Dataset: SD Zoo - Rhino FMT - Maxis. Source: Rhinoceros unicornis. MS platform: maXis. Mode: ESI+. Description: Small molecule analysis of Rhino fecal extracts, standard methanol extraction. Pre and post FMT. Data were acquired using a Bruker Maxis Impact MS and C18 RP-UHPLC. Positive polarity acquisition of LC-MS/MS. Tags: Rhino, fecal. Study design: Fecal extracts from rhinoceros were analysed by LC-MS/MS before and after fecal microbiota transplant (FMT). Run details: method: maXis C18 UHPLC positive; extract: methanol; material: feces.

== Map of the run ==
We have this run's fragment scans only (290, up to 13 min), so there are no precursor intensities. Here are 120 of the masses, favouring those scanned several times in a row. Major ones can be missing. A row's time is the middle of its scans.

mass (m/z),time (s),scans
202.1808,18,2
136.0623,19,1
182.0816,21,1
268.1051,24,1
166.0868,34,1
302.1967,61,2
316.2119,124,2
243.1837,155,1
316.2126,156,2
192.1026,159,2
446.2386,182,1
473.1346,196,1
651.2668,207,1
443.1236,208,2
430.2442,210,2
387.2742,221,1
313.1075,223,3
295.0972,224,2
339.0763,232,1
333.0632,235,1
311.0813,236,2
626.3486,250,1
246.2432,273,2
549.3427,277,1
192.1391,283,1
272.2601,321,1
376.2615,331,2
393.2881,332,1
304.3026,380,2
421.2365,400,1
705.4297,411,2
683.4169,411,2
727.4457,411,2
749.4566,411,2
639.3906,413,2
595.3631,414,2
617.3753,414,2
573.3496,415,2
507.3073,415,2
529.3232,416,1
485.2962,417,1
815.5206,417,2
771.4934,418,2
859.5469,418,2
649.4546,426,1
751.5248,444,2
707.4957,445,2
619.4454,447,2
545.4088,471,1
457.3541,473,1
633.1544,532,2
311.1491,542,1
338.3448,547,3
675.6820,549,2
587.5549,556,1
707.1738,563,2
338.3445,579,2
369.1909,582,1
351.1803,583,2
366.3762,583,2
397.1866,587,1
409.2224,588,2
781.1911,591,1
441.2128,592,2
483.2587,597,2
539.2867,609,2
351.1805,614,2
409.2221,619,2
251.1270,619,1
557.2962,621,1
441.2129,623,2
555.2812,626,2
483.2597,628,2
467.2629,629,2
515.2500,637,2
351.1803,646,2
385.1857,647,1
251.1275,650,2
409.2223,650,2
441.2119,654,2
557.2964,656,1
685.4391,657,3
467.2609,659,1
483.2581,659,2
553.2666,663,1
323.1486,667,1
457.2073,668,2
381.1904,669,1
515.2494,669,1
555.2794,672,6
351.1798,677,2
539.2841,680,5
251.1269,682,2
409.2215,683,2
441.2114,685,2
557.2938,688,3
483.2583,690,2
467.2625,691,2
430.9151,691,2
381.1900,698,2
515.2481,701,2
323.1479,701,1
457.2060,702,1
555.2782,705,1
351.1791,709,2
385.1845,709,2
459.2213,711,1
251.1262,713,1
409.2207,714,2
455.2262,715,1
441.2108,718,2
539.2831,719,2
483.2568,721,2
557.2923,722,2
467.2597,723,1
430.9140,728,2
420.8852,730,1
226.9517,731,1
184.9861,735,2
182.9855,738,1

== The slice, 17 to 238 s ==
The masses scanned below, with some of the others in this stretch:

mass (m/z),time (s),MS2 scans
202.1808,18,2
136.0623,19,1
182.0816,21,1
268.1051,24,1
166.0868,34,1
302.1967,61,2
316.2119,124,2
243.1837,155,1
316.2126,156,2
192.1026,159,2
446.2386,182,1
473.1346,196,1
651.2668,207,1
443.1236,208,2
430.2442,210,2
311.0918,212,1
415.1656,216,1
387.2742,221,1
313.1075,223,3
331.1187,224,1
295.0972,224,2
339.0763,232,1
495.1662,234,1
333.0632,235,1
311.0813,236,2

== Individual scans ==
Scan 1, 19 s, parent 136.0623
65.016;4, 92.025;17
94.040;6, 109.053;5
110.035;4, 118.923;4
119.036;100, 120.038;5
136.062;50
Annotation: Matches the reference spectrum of Adenine. Formula C5H5N5, ion [M+H]+, structure Nc1ncnc2[nH]cnc12. Isomers are not excluded.
Annotated peaks:
  92.025 = C4H2N3+ loss of CH4N2
  94.040 = C4H4N3+ loss of CH2N2
  109.053 = C4H5N4+ loss of HCN
  119.036 = C5H3N4+ loss of NH3
  136.062 = C5H6N5+ (precursor)

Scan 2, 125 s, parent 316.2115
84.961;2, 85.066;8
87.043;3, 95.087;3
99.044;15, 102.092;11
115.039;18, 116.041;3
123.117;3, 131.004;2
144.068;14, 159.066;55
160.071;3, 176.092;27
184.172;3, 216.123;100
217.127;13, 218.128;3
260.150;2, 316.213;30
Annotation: [M+H]+ of C16H29NO5; best candidate, uncertain: COC(=O)CCC(=O)OCCN1C(C)(C)CC(O)CC1(C)C.
Annotated peaks:
  85.066 = C5H9O+
  99.044 = C5H7O2+
  102.092 = C5H12NO+
  115.039 = C5H7O3+
  144.068 = C6H10NO3+ loss of C10H20O2
  159.066 = C7H11O4+ loss of C9H19NO
  176.092 = C7H14NO4+ loss of C9H16O
  216.123 = C10H18NO4+ loss of C6H12O
  316.213 = C16H30NO5+ (precursor)
Ranked candidates for C16H29NO5 [M+H]+:
  COC(=O)CCC(=O)OCCN1C(C)(C)CC(O)CC1(C)C (64%)
  C=C(CC(=O)OC)OOCCN1C(C)(C)CC(O)CC1(C)C (6%)
  COC(=O)CCC(=O)OCCN1C(C)(C)CCC(O)C1(C)C (3%)
  not listed (27%)

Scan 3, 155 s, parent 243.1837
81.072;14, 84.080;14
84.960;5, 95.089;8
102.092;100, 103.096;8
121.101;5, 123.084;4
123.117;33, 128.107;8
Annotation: Small ions: 84.080 C5H10N+, 81.072 C6H9+. Candidate ion formulas, none certain: C11H23N4O2+ 0.09.

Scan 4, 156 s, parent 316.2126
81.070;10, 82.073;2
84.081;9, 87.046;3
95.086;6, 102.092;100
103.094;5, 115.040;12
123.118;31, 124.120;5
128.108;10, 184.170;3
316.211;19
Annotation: Ion C16H30NO5+, likely [M+H]+ of C16H29NO5; structure open. Class: Fatty Acyls.
Annotated peaks:
  81.070 = C6H9+
  84.081 = C5H10N+
  95.086 = C7H11+
  102.092 = C5H12NO+
  115.040 = C5H7O3+
  123.118 = C9H15+ loss of C7H15NO5
  128.108 = C7H14NO+ loss of C9H16O4
  316.211 = C16H30NO5+ (precursor)
Ranked candidates for C16H29NO5 [M+H]+:
  COC(=O)CCC(=O)OCCN1C(C)(C)CC(O)CC1(C)C (11%)
  CC1(C)CC(OC(=O)CCCC(=O)O)CC(C)(C)N1CCO (in silico) (3%)
  COC(=O)CCC(=O)OC1CC(C)(C)N(CCO)C(C)(C)C1 (in silico) (3%)
  not listed (83%)

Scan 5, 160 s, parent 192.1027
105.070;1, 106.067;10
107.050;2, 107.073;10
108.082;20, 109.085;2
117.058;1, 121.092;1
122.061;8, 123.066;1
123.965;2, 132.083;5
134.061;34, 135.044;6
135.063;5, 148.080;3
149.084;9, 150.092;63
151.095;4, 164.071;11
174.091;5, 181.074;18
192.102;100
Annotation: The ion is C11H14NO2+. Class: Pyridines and derivatives.
Annotated peaks:
  106.067 = C7H8N+ loss of C4H6O2
  108.082 = C7H10N+ loss of C4H4O2
  122.061 = C7H8NO+ loss of C4H6O
  132.083 = C9H10N+ loss of C2H4O2
  134.061 = C8H8NO+ loss of C3H6O
  135.044 = C8H7O2+ loss of C3H7N
  150.092 = C9H12NO+ loss of C2H2O
  164.071 = C9H10NO2+ loss of C2H4
  174.091 = C11H12NO+ loss of H2O
  192.102 = C11H14NO2+ (precursor)

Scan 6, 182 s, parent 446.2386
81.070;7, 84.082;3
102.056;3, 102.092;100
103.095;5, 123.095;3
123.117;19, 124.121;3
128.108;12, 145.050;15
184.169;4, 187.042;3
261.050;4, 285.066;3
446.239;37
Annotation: Tentative composition C21H36NO9+.
Annotated peaks:
  81.070 = C6H9+
  102.092 = C5H12NO+
  123.117 = C9H15+
  128.108 = C7H14NO+
  145.050 = C6H9O4+
  446.239 = C21H36NO9+ (precursor)
Ranked candidates for C21H35NO9 [M+H]+:
  CC1(C)CC(OC(=O)CCC(=O)OCCOC(=O)CCC(=O)O)CC(C)(C)N1CCO (in silico) (21%)
  not listed (79%)

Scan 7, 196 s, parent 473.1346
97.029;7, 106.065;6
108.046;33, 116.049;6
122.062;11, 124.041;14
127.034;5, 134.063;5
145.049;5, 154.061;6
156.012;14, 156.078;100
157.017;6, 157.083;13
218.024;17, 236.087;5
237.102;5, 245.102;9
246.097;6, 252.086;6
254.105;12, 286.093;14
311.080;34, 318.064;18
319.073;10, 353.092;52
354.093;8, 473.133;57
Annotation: Ion C18H25N4O9S+, likely [M+H]+ of C18H24N4O9S; structure open.
Annotated peaks:
  97.029 = C5H5O2+
  106.065 = C7H8N+
  108.046 = C6H6NO+
  116.049 = C8H6N+
  122.062 = C7H8NO+
  124.041 = C6H6NO2+
  127.034 = C5H7N2S+
  154.061 = C6H8N3O2+
  156.012 = C6H6NO2S+
  156.078 = C6H10N3O2+
  473.133 = C18H25N4O9S+ (precursor)
Ranked candidates for C18H24N4O9S [M+H]+:
  COc1cc(NS(=O)(=O)c2ccc(NC3OC(CO)C(O)C(O)C3O)cc2)nc(OC)n1 (in silico) (18%)
  not listed (82%)

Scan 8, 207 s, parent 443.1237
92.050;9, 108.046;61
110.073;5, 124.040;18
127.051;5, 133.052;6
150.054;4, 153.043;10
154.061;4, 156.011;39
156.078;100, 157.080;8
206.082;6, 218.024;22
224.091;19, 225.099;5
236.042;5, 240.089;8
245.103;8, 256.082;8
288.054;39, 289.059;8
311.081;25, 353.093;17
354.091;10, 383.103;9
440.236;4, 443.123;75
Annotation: Ion C17H23N4O8S+, likely [M+H]+ of C17H22N4O8S; structure open. Class: Benzene and substituted derivatives.
Annotated peaks:
  92.050 = C6H6N+
  108.046 = C6H6NO+
  124.040 = C6H6NO2+
  127.051 = C5H7N2O2+
  154.061 = C6H8N3O2+
  156.078 = C6H10N3O2+
  206.082 = C11H12NO3+
  240.089 = C11H14NO5+
  383.103 = C15H19N4O6S+ loss of C2H4O2
  443.123 = C17H23N4O8S+ (precursor)
Ranked candidates for C17H22N4O8S [M+H]+:
  COc1cc(NS(=O)(=O)c2ccc(NC3OCC(O)C(O)C3O)cc2)nc(OC)n1 (in silico) (17%)
  not listed (83%)

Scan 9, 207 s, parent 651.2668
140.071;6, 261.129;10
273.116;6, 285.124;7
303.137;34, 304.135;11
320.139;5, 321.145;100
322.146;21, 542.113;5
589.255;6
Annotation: Tentative composition C33H39N4O10+.
Annotated peaks:
  140.071 = C7H10NO2+
  261.129 = C19H17O+
  303.137 = C16H19N2O4+

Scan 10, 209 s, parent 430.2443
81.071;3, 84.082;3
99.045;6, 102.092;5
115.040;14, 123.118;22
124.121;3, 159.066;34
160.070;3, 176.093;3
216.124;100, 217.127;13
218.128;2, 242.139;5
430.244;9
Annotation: [M+H]+ of C21H35NO8, probably COC(=O)CCC(=O)OCCN1C(C)(C)CC(OC(=O)CCC(=O)OC)CC1(C)C. Class: Carboxylic acids and derivatives.
Annotated peaks:
  99.045 = C5H7O2+
  102.092 = C5H12NO+
  115.040 = C5H7O3+ from *C(=O)CCC(=O)OC
  123.118 = C9H15+
  159.066 = C7H11O4+ from *CCOC(=O)CCC(=O)OC
  216.124 = C10H18NO4+
  242.139 = C12H20NO4+ loss of C9H16O4
  430.244 = C21H36NO8+ (precursor)
Ranked candidates for C21H35NO8 [M+H]+:
  COC(=O)CCC(=O)OCCN1C(C)(C)CC(OC(=O)CCC(=O)OC)CC1(C)C (78%)
  not listed (22%)

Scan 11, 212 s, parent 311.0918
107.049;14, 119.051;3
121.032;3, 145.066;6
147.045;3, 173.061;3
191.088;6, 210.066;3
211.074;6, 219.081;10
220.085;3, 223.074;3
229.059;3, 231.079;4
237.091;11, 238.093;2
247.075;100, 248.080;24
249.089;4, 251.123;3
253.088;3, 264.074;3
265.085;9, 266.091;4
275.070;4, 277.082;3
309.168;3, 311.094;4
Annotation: Ion C18H15O5+, likely [M+H]+ of C18H14O5; structure open.
Annotated peaks:
  107.049 = C7H7O+
  145.066 = C10H9O+ loss of C8H6O4
  191.088 = C15H11+ loss of C3H4O5
  219.081 = C16H11O+ loss of C2H4O4
  237.091 = C16H13O2+ loss of C2H2O3
  247.075 = C17H11O2+ loss of CH2O2 + H2O
  265.085 = C17H13O3+ loss of CH2O2
  275.070 = C18H11O3+ loss of 2 H2O
  311.094 = C18H15O5+ (precursor)

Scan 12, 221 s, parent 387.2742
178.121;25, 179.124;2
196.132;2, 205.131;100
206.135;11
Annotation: The ion is C20H36N4NaO2+.
Annotated peaks:
  178.121 = C9H17NNaO+
  205.131 = C10H18N2NaO+ loss of C10H18N2O

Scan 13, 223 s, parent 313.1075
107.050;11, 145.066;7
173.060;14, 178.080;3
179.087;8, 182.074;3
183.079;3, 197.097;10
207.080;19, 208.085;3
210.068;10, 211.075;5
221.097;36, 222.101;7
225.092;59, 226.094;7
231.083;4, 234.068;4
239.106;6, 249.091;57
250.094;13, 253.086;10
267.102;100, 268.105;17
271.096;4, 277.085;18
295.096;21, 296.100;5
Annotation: Ion C18H17O5+, likely [M+H]+ of C18H16O5; structure open.
Annotated peaks:
  107.050 = C7H7O+
  145.066 = C10H9O+ loss of C8H8O4
  173.060 = C11H9O2+ loss of C7H8O3
  179.087 = C14H11+ loss of C4H6O5
  197.097 = C14H13O+ loss of C4H4O4
  207.080 = C15H11O+ loss of C3H6O4
  211.075 = C14H11O2+ loss of C4H6O3
  221.097 = C16H13O+ loss of C2H4O4
  225.092 = C15H13O2+ loss of C3H4O3
  231.083 = C17H11O+
  239.106 = C16H15O2+ loss of C2H2O3
  249.091 = C17H13O2+ loss of CH2O2 + H2O
  253.086 = C16H13O3+ loss of C2H4O2
  267.102 = C17H15O3+ loss of CH2O2
  277.085 = C18H13O3+ loss of 2 H2O
  295.096 = C18H15O4+ loss of H2O

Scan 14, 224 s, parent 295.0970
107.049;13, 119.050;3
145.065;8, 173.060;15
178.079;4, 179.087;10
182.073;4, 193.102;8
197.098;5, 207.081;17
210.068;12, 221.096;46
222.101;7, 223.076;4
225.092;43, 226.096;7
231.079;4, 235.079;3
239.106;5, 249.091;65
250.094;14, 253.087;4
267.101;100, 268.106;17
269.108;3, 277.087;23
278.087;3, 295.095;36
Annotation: Elutes with scan 13, and the two masses fit one molecule, C18H16O5, as [M+H]+ there and [M+H-H2O]+ here. That would make the ion C18H15O4+.
Annotated peaks:
  107.049 = C7H7O+ loss of C11H8O3
  145.065 = C10H9O+ loss of C8H6O3
  173.060 = C11H9O2+ loss of C7H6O2
  179.087 = C14H11+ loss of C4H4O4
  193.102 = C15H13+ loss of C3H2O4
  197.098 = C14H13O+ loss of C4H2O3
  207.081 = C15H11O+ loss of C3H4O3
  221.096 = C16H13O+ loss of C2H2O3
  223.076 = C15H11O2+ loss of C3H4O2
  225.092 = C15H13O2+ loss of C3H2O2
  239.106 = C16H15O2+ loss of C2O2
  249.091 = C17H13O2+ loss of CH2O2
  267.101 = C17H15O3+ loss of CO
  277.087 = C18H13O3+ loss of H2O
  295.095 = C18H15O4+ (precursor)

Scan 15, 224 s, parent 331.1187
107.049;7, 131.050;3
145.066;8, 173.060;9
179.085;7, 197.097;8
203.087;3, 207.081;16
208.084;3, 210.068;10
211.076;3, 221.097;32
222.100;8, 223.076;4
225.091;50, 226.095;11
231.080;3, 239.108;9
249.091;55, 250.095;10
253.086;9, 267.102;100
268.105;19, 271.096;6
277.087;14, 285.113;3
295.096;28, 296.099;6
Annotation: Ion C18H19O6+, likely [M+H]+ of C18H18O6; structure open.
Annotated peaks:
  107.049 = C7H7O+
  145.066 = C10H9O+ loss of C8H10O5
  173.060 = C11H9O2+ loss of C7H10O4
  197.097 = C14H13O+ loss of C4H6O5
  207.081 = C15H11O+ loss of C3H8O5
  221.097 = C16H13O+ loss of C2H6O5
  225.091 = C15H13O2+ loss of C3H6O4
  239.108 = C16H15O2+ loss of C2H4O4
  249.091 = C17H13O2+
  253.086 = C16H13O3+ loss of C2H6O3
  267.102 = C17H15O3+ loss of CH2O2 + H2O
  271.096 = C16H15O4+ loss of C2H4O2
  277.087 = C18H13O3+ loss of 3 H2O
  295.096 = C18H15O4+ loss of 2 H2O

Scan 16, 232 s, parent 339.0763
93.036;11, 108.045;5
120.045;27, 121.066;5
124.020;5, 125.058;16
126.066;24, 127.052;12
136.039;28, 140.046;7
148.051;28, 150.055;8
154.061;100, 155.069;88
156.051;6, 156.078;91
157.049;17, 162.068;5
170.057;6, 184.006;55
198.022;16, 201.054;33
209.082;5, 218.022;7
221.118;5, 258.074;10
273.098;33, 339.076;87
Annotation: Ion C13H15N4O5S+, likely [M+H]+ of C13H14N4O5S; structure open. Class: Benzene and substituted derivatives.
Annotated peaks:
  108.045 = C6H6NO+
  120.045 = C7H6NO+
  121.066 = C8H9O+
  125.058 = C2H9N2O4+
  126.066 = C5H8N3O+
  127.052 = C5H7N2O2+
  140.046 = C5H6N3O2+ loss of C8H9NO3S
  148.051 = C7H6N3O+ loss of C6H9NO4S
  154.061 = C6H8N3O2+ loss of C7H7NO3S
  156.078 = C6H10N3O2+ loss of C7H5NO3S
  162.068 = C8H8N3O+ loss of C5H7NO4S
  170.057 = C6H8N3O3+ loss of C7H7NO2S
  273.098 = C13H13N4O3+ loss of H2O2S
  339.076 = C13H15N4O5S+ (precursor)
Ranked candidates for C13H14N4O5S [M+H]+:
  COc1cc(NS(=O)(=O)c2ccc(NC=O)cc2)nc(OC)n1 (49%)
  COc1cc(OC)nc(NS(=O)(=O)c2ccc(NC=O)cc2)n1 (in silico) (6%)
  not listed (45%)

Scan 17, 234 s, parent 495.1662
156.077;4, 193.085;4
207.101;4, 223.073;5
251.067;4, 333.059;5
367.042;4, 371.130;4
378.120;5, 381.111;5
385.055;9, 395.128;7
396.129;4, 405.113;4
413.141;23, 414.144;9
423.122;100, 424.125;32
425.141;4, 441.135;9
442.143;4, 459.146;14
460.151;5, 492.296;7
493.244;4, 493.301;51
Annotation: Tentative composition C27H27O9+. Another ion of the same compound would help confirm this.
Annotated peaks:
  333.059 = C16H13O8+ loss of C11H14O
  371.130 = C24H19O4+ loss of C3H8O5
  381.111 = C25H17O4+
  385.055 = C19H13O9+ loss of C8H14
  395.128 = C26H19O4+
  413.141 = C26H21O5+
  423.122 = C27H19O5+
  441.135 = C27H21O6+ loss of 3 H2O
  459.146 = C27H23O7+ loss of 2 H2O

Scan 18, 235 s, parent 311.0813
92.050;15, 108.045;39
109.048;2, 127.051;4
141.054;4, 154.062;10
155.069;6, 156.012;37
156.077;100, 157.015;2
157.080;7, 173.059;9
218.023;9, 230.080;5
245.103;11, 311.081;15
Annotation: [M+H]+ of C12H14N4O4S, probably Sulfadimethoxine, COc1cc(NS(=O)(=O)c2ccc(N)cc2)nc(OC)n1.
Annotated peaks:
  92.050 = C6H6N+ from *c1ccc(N)cc1
  108.045 = C6H6NO+
  154.062 = C6H8N3O2+ from *Nc1cc(OC)nc(OC)n1
  156.012 = C6H6NO2S+ from *S(=O)(=O)c1ccc(N)cc1
  156.077 = C6H10N3O2+ from *Nc1cc(OC)nc(OC)n1
  245.103 = C12H13N4O2+ loss of H2O2S
  311.081 = C12H15N4O4S+ (precursor)
Ranked candidates for C12H14N4O4S [M+H]+:
  Sulfadimethoxine, COc1cc(NS(=O)(=O)c2ccc(N)cc2)nc(OC)n1 (79%)
  sulphamoprine, COc1cc(OC)nc(NS(=O)(=O)c2ccc(N)cc2)n1 (9%)
  Sulfadoxine, COc1ncnc(NS(=O)(=O)c2ccc(N)cc2)c1OC (5%)
  not listed (7%)

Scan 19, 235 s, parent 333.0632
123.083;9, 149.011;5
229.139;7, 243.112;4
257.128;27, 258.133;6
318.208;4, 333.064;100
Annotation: Elutes with scan 18, and the two masses fit one molecule, C12H14N4O4S, as [M+H]+ there and [M+Na]+ here. So this ion is probably C12H14N4NaO4S+.

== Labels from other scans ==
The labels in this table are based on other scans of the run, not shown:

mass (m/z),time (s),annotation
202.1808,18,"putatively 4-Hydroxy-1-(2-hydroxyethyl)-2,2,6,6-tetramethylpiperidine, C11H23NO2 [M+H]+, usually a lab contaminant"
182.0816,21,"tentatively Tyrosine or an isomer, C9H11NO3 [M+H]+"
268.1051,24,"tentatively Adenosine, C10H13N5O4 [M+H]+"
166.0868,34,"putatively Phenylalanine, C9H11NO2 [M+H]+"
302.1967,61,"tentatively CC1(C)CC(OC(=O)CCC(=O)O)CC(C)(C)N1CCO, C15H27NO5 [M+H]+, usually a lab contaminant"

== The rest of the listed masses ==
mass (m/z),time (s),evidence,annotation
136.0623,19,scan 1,"putatively Adenine, C5H5N5 [M+H]+"
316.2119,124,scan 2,"tentatively COC(=O)CCC(=O)OCCN1C(C)(C)CC(O)CC1(C)C, C16H29NO5 [M+H]+, usually a lab contaminant"
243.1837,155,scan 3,unknown
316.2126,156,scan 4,probably C16H29NO5 [M+H]+
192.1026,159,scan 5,C11H14NO2+
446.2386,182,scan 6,tentatively C21H36NO9+
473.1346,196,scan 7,probably C18H24N4O9S [M+H]+
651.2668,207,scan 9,tentatively C33H39N4O10+
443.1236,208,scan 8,probably C17H22N4O8S [M+H]+
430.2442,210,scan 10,"likely COC(=O)CCC(=O)OCCN1C(C)(C)CC(OC(=O)CCC(=O)OC)CC1(C)C, C21H35NO8 [M+H]+, usually a lab contaminant"
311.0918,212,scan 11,probably C18H14O5 [M+H]+
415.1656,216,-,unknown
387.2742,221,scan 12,C20H36N4NaO2+
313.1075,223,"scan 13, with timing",probably [M+H-H2O]+ of the molecule that gives 331.1187 (C18H18O6)
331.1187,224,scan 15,probably C18H18O6 [M+H]+
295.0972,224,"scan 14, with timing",probably [M+H-2H2O]+ of the molecule that gives 331.1187 (C18H18O6)
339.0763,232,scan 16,probably C13H14N4O5S [M+H]+
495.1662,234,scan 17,tentatively C27H27O9+
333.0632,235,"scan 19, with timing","probably [M+Na]+ of the molecule that gives 311.0813 (likely Sulfadimethoxine), often an added standard"
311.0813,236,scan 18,"likely Sulfadimethoxine, C12H14N4O4S [M+H]+, often an added standard"

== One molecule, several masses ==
- At 224 s, 3 masses probably come from one molecule, C18H18O6: 331.1187 [M+H]+, 313.1075 [M+H-H2O]+ and 295.0972 [M+H-2H2O]+.
- At 236 s, 2 masses probably come from one molecule, likely Sulfadimethoxine (C12H14N4O4S), often an added standard: 311.0813 [M+H]+ and 333.0632 [M+Na]+.